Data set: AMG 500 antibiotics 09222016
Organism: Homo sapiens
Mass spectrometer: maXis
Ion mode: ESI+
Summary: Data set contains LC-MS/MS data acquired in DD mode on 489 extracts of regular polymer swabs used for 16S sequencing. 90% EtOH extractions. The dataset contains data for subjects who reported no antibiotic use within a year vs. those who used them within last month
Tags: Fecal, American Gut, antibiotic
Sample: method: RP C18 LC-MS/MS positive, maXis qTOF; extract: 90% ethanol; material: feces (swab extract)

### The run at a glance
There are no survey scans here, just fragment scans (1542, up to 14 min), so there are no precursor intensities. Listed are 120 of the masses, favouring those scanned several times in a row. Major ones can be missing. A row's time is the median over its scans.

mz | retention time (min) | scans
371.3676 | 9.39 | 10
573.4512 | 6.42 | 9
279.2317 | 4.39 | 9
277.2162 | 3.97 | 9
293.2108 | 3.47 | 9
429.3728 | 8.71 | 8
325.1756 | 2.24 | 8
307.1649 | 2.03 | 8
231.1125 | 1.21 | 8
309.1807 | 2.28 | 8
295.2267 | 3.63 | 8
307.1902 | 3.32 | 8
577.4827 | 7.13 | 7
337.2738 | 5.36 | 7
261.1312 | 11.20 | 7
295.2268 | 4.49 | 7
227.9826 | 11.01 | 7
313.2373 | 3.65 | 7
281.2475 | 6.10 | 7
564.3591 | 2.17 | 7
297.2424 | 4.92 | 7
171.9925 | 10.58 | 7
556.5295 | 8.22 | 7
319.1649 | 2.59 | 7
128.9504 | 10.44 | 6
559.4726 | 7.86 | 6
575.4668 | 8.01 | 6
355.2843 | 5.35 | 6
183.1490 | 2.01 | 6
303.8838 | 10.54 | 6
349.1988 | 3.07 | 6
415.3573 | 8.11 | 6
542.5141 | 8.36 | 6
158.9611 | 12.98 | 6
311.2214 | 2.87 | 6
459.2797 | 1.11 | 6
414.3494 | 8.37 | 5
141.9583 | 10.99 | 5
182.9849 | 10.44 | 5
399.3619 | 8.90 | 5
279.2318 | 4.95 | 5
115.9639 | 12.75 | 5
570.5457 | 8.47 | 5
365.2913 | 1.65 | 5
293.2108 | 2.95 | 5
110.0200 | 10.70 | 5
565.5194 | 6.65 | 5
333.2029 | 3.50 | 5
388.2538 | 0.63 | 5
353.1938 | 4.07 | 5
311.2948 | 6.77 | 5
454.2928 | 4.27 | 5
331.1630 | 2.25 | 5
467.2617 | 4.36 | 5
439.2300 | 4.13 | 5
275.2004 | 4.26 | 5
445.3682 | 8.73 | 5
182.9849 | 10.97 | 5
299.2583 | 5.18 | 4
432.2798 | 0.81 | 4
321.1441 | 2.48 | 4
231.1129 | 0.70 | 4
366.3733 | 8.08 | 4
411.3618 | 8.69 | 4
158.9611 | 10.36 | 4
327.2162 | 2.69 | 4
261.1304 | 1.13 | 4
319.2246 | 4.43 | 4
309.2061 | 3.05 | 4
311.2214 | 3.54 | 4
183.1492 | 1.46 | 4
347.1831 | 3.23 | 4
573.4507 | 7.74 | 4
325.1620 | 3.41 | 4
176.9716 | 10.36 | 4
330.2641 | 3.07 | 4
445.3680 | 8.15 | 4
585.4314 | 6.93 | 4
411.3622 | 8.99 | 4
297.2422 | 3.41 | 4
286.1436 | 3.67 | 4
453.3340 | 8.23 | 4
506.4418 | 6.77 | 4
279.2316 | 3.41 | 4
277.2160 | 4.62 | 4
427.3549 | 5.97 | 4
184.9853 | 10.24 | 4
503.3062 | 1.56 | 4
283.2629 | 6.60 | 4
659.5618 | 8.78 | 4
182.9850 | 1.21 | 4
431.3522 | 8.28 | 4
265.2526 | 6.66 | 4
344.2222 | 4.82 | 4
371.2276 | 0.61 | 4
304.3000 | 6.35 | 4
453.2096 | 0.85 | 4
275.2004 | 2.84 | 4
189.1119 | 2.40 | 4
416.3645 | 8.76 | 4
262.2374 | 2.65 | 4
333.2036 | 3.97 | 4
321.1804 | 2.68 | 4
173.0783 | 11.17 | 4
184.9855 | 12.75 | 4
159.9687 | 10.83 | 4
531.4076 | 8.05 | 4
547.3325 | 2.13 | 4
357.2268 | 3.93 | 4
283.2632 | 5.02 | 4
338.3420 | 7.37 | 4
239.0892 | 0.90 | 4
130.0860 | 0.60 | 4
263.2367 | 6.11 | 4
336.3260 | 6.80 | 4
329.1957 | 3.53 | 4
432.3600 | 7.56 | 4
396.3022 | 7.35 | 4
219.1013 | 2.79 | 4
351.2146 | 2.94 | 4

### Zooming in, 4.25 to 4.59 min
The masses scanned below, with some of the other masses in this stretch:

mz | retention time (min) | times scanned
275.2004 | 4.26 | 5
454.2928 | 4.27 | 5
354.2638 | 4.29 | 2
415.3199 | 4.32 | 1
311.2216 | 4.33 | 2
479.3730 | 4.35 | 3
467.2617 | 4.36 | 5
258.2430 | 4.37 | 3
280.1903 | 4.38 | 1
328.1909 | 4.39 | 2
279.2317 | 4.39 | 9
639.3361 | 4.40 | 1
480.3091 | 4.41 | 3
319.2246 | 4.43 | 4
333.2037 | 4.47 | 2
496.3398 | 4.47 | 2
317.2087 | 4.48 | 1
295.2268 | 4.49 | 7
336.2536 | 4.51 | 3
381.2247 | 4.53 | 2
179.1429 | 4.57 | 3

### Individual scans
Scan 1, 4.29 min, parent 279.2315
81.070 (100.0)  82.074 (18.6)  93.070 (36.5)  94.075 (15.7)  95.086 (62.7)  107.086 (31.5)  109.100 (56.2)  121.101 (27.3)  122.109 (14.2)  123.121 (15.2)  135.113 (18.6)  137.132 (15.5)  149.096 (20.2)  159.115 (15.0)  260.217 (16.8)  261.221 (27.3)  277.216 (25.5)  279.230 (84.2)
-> Composition C18H31O2+; not identified further.
Peaks: 81.070 C6H9+ | 93.070 C7H9+ | 95.086 C7H11+ | 107.086 C8H11+ | 109.100 C8H13+ | 121.101 C9H13+ | 137.132 C10H17+ | 149.096 C10H13O+ | 261.221 C18H29O+ (loss of H2O) | 279.230 C18H31O2+ precursor

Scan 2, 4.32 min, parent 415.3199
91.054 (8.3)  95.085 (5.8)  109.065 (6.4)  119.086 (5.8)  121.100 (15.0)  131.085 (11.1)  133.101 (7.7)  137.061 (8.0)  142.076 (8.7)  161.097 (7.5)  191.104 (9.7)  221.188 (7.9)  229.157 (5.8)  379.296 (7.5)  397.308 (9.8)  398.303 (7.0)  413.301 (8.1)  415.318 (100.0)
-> Composition C27H43O3+; not identified further.

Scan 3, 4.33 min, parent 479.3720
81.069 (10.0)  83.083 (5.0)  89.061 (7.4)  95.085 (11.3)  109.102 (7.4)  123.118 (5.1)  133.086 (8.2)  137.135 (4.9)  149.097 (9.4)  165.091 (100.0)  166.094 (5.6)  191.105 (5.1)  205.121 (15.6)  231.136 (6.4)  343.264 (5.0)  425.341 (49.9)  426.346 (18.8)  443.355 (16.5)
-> C29H51O5+; most likely C29H50O5 as [M+H]+. No structure assigned. This scan alone may not settle the call.
Candidates for C29H50O5 [M+H]+, with the chance of each: Cc1c(C)c2c(c(C)c1O)CCC(C)(CCCC(C)CCCC(C)(O)CCC(O)C(C)(C)O)O2, p=24% | Cc1c(C)c2c(c(C)c1O)CCC(C)(CCCC(CO)CCCC(CO)CCCC(C)CO)O2, p=5% | CCC(O)C(O)CCC(C)(O)CCCC(C)CCCC1(C)CCc2c(C)c(O)c(C)c(C)c2O1, p=3% | something else, p=68%
Peaks: 81.069 C6H9+ | 95.085 C7H11+ | 165.091 C10H13O2+ | 205.121 C13H17O2+ | 425.341 C29H45O2+ (loss of 3 H2O)

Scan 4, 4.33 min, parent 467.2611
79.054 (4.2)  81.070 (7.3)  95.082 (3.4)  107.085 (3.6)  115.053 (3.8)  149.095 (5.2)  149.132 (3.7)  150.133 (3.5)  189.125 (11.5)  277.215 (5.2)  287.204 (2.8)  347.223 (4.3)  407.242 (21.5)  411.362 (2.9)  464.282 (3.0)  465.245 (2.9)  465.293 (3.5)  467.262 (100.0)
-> Tentative composition C23H40NaO8+.
Peaks: 79.054 C6H7+ | 81.070 C6H9+ | 107.085 C8H11+ | 115.053 C9H7+ | 149.095 C10H13O+ | 149.132 C11H17+ | 189.125 C11H18NaO+ | 277.215 C18H29O2+ | 407.242 C23H35O6+ | 467.262 C23H40NaO8+ precursor

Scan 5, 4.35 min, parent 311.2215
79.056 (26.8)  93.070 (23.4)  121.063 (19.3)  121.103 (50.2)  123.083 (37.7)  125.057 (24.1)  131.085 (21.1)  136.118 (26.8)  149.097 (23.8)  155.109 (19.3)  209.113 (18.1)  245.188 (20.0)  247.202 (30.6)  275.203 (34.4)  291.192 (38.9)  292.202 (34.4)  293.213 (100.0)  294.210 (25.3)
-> Tentative composition C18H31O4+. Some main peaks are unassigned, so the spectrum may be mixed.

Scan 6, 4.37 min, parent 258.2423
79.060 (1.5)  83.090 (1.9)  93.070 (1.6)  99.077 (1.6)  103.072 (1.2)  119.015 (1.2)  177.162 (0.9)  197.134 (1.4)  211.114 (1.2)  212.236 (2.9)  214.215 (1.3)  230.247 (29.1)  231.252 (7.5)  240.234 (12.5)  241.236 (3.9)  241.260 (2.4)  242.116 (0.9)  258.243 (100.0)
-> Tentative composition C15H32NO2+. This scan alone may not settle the call.
Peaks: 93.070 C7H9+ | 230.247 C14H32NO+ (loss of CO) | 258.243 C15H32NO2+ precursor

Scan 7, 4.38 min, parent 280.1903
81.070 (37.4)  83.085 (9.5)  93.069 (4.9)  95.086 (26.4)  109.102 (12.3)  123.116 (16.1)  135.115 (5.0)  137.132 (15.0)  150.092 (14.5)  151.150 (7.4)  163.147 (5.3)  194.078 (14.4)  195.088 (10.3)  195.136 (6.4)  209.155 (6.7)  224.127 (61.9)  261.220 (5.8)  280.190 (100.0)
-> Composition C16H26NO3+; not identified further.
Peaks: 81.070 C6H9+ | 83.085 C6H11+ | 93.069 C7H9+ | 95.086 C7H11+ | 109.102 C8H13+ | 123.116 C9H15+ | 137.132 C10H17+ | 150.092 C9H12NO+ | 163.147 C12H19+ | 195.088 C10H13NO3+• | 224.127 C12H18NO3+ (loss of C4H8) | 280.190 C16H26NO3+ precursor

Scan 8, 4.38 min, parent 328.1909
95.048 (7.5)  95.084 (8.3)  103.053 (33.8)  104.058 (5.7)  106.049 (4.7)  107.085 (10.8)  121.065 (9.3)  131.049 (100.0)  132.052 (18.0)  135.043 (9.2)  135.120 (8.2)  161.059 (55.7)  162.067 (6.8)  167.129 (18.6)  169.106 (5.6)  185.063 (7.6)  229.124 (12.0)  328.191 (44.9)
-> Composition C20H26NO3+; not identified further. This scan alone may not settle the call.
Peaks: 106.049 C3H8NO3+ | 107.085 C8H11+ | 121.065 C8H9O+ | 131.049 C9H7O+ | 161.059 C10H9O2+ | 328.191 C20H26NO3+ precursor

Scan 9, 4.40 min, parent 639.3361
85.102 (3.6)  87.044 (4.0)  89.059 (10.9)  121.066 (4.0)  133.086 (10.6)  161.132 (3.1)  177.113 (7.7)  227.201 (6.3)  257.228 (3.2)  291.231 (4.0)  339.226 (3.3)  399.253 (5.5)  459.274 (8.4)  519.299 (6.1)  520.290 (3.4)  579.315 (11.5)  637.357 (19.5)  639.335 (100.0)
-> Mass differences fit C2H4O2 to 579.315, C6H12O6 to 459.274. Fragments with one fitting formula: 161.132 C12H17+, 133.086 C6H13O3+, 89.059 C4H9O2+, 87.044 C4H7O2+. Formula: undetermined. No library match.

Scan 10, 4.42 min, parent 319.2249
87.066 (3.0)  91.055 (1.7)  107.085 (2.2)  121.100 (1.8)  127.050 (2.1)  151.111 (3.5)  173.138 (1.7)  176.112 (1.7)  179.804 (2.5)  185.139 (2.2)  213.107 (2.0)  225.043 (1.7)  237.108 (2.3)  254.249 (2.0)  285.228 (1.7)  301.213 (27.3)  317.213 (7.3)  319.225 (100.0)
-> Tentative composition C20H31O3+. This scan alone may not settle the call.

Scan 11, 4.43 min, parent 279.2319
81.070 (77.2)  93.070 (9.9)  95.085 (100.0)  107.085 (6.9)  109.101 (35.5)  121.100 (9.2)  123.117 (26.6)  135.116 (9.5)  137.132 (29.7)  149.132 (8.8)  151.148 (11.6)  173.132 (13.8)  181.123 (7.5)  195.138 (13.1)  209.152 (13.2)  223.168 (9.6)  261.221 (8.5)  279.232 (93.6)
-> Probably FA 18:3, C18H30O2, as [M+H]+.
Peaks: 81.070 C6H9+ | 93.070 C7H9+ | 95.085 C7H11+ | 107.085 C8H11+ | 109.101 C8H13+ | 121.100 C9H13+ | 123.117 C9H15+ | 135.116 C10H15+ | 137.132 C10H17+ | 149.132 C11H17+ | 151.148 C11H19+ | 181.123 C11H17O2+ (loss of C7H14) | 195.138 C12H19O2+ (loss of C6H12) | 261.221 C18H29O+ (loss of H2O) | 279.232 C18H31O2+ precursor

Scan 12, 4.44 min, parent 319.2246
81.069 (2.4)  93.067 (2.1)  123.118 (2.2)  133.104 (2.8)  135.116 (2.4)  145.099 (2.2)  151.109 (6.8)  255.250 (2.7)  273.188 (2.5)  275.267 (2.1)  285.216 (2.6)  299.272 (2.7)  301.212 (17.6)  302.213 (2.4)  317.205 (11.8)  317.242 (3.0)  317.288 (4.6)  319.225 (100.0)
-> Tentative composition C18H32NaO3+.

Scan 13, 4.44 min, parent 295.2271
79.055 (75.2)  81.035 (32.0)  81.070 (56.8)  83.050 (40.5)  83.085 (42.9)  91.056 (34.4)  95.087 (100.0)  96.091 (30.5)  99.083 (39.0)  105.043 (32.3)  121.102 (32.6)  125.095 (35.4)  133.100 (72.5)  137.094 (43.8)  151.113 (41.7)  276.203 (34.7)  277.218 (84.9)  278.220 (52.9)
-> Composition C18H31O3+; not identified further.

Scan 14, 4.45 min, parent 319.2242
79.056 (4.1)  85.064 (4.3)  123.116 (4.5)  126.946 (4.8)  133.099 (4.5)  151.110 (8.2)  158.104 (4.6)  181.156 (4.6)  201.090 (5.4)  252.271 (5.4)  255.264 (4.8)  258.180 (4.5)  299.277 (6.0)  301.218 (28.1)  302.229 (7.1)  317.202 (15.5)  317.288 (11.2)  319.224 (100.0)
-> Tentative composition C18H32NaO3+. Another ion of the same compound would help confirm this.

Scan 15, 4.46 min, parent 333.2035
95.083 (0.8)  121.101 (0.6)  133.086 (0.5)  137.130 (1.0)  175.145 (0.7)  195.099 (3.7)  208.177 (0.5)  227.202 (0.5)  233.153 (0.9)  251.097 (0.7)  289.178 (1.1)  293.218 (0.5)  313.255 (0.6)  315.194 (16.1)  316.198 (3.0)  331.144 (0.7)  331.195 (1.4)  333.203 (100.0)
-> C18H30NaO4+; most likely C18H30O4 as [M+Na]+. No structure assigned.
Peaks: 195.099 C9H16NaO3+ | 233.153 C15H21O2+ | 289.178 C16H26NaO3+ (loss of C2H4O) | 315.194 C18H28NaO3+ (loss of H2O) | 333.203 C18H30NaO4+ precursor

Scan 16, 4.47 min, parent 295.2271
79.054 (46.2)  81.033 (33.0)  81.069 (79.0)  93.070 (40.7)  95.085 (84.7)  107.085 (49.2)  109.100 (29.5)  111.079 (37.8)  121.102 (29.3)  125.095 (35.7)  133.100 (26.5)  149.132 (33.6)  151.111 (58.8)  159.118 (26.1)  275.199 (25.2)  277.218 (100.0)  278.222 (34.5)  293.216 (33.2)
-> Composition C18H31O3+; not identified further.
Peaks: 79.054 C6H7+ | 81.033 C5H5O+ | 81.069 C6H9+ | 93.070 C7H9+ | 95.085 C7H11+ | 107.085 C8H11+ | 125.095 C8H13O+ | 133.100 C10H13+ | 149.132 C11H17+ | 151.111 C10H15O+

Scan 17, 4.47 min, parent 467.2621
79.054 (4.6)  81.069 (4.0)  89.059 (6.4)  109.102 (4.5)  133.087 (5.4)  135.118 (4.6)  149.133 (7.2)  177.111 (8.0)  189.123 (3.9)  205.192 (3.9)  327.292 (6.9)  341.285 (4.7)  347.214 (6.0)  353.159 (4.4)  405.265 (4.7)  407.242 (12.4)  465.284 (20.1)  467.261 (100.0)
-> Tentative composition C23H40NaO8+. This scan alone may not settle the call.

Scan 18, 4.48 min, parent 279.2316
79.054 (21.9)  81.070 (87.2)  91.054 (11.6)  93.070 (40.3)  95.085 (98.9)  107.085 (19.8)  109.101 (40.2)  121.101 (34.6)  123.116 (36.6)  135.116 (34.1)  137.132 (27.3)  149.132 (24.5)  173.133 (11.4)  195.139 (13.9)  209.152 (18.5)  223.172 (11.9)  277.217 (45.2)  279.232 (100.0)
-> Probably FA 18:3, C18H30O2, as [M+H]+.
Peaks: 79.054 C6H7+ | 81.070 C6H9+ | 91.054 C7H7+ | 93.070 C7H9+ | 95.085 C7H11+ | 107.085 C8H11+ | 109.101 C8H13+ | 121.101 C9H13+ | 123.116 C9H15+ | 135.116 C10H15+ | 137.132 C10H17+ | 149.132 C11H17+ | 209.152 C13H21O2+ (loss of C5H10) | 279.232 C18H31O2+ precursor

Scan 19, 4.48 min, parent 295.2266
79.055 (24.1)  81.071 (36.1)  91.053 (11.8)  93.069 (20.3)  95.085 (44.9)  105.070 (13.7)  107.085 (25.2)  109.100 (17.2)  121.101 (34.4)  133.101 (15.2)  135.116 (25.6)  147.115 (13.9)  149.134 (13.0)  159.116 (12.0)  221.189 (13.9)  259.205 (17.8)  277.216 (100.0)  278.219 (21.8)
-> C18H31O3+; most likely C18H30O3 as [M+H]+. No structure assigned.
Peaks: 81.071 C6H9+ | 91.053 C7H7+ | 93.069 C7H9+ | 95.085 C7H11+ | 105.070 C8H9+ | 107.085 C8H11+ | 109.100 C8H13+ | 121.101 C9H13+ | 133.101 C10H13+ | 135.116 C10H15+ | 159.116 C12H15+ | 221.189 C15H25O+ (loss of C3H6O2) | 259.205 C18H27O+ (loss of 2 H2O) | 277.216 C18H29O2+ (loss of H2O)

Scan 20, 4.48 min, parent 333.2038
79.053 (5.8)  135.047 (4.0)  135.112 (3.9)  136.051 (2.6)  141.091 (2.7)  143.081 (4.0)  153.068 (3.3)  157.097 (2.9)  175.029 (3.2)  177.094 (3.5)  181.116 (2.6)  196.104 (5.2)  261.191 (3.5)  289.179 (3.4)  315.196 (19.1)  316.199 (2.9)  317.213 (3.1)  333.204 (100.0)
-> Composition C18H30NaO4+; not identified further. This scan alone may not settle the call.

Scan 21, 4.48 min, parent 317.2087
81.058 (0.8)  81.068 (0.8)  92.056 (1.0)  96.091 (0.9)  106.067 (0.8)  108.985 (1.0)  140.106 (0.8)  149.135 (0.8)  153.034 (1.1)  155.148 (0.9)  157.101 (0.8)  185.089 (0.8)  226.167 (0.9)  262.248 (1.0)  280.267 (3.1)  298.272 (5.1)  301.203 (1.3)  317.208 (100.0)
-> Elutes with scan 19, and together they fit one molecule, C18H30O3, as [M+H]+ there and [M+Na]+ here. The ion is then C18H30NaO3+.

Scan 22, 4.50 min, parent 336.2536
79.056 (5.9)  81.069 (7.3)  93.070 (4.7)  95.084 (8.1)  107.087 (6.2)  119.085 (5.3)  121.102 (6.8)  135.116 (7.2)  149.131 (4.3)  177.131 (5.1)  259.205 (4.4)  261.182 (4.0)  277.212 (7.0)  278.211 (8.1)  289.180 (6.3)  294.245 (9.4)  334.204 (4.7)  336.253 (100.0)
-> Composition C20H34NO3+; not identified further.

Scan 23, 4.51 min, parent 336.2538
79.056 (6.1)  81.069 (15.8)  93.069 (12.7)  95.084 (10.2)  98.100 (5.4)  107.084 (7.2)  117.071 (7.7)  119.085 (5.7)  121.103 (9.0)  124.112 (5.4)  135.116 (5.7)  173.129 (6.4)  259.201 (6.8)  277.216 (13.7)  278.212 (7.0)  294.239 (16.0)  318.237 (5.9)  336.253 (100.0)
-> C20H34NO3+; most likely C20H33NO3 as [M+H]+. No structure assigned.

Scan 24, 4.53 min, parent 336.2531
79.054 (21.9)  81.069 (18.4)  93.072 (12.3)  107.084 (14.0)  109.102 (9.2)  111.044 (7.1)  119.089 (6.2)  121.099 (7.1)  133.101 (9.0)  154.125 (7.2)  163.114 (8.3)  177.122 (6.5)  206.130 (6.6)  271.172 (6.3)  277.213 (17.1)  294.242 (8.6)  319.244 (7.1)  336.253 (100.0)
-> Composition C20H34NO3+; not identified further.

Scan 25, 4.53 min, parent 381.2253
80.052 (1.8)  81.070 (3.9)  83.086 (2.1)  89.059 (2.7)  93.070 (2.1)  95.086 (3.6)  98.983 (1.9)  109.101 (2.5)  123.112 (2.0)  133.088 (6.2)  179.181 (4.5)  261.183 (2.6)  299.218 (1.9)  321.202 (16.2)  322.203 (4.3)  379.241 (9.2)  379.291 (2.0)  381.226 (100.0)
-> Tentative composition C19H34NaO6+. This scan alone may not settle the call.

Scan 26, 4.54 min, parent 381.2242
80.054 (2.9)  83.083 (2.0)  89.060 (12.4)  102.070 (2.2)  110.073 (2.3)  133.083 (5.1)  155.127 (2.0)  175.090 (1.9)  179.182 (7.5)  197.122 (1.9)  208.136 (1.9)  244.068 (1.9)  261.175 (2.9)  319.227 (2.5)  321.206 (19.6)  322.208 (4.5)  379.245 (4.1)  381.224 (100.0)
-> Tentative composition C19H34NaO6+. This scan alone may not settle the call.

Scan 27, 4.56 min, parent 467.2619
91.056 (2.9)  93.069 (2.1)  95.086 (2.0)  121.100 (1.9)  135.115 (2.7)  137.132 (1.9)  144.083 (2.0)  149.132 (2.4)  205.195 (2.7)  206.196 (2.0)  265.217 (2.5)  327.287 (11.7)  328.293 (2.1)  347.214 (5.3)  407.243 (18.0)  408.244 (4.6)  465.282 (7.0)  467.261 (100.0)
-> Composition C23H40NaO8+; not identified further. This scan alone may not settle the call.

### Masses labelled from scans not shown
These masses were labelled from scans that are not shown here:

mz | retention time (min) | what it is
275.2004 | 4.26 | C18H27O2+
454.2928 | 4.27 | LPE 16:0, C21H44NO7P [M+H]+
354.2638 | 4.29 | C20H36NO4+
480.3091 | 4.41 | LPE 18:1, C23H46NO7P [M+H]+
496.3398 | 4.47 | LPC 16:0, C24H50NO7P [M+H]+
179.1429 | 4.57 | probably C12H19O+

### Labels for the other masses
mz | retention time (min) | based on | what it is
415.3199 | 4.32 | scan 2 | probably C27H43O3+
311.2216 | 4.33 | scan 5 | tentatively C18H31O4+ (the spectrum may be mixed)
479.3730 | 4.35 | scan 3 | probably C29H50O5 [M+H]+
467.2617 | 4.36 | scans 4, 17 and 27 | tentatively C23H40NaO8+
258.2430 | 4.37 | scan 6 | tentatively C15H32NO2+
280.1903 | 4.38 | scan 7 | C16H26NO3+
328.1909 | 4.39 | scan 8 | probably C20H26NO3+
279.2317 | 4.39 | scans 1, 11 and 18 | likely FA 18:3, C18H30O2 [M+H]+
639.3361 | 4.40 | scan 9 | not assigned
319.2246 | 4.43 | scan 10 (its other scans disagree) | tentatively C20H31O3+
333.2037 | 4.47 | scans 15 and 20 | probably C18H30O4 [M+Na]+
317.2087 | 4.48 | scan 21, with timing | probably [M+Na]+ of the molecule that gives 295.2268 (C18H30O3)
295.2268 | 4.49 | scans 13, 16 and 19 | probably C18H30O3 [M+H]+
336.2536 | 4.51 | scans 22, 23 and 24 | probably C20H33NO3 [M+H]+
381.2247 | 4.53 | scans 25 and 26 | tentatively C19H34NaO6+

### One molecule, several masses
- At 4.49 min, 2 masses probably come from one molecule, C18H30O3: 295.2268 [M+H]+ and 317.2087 [M+Na]+.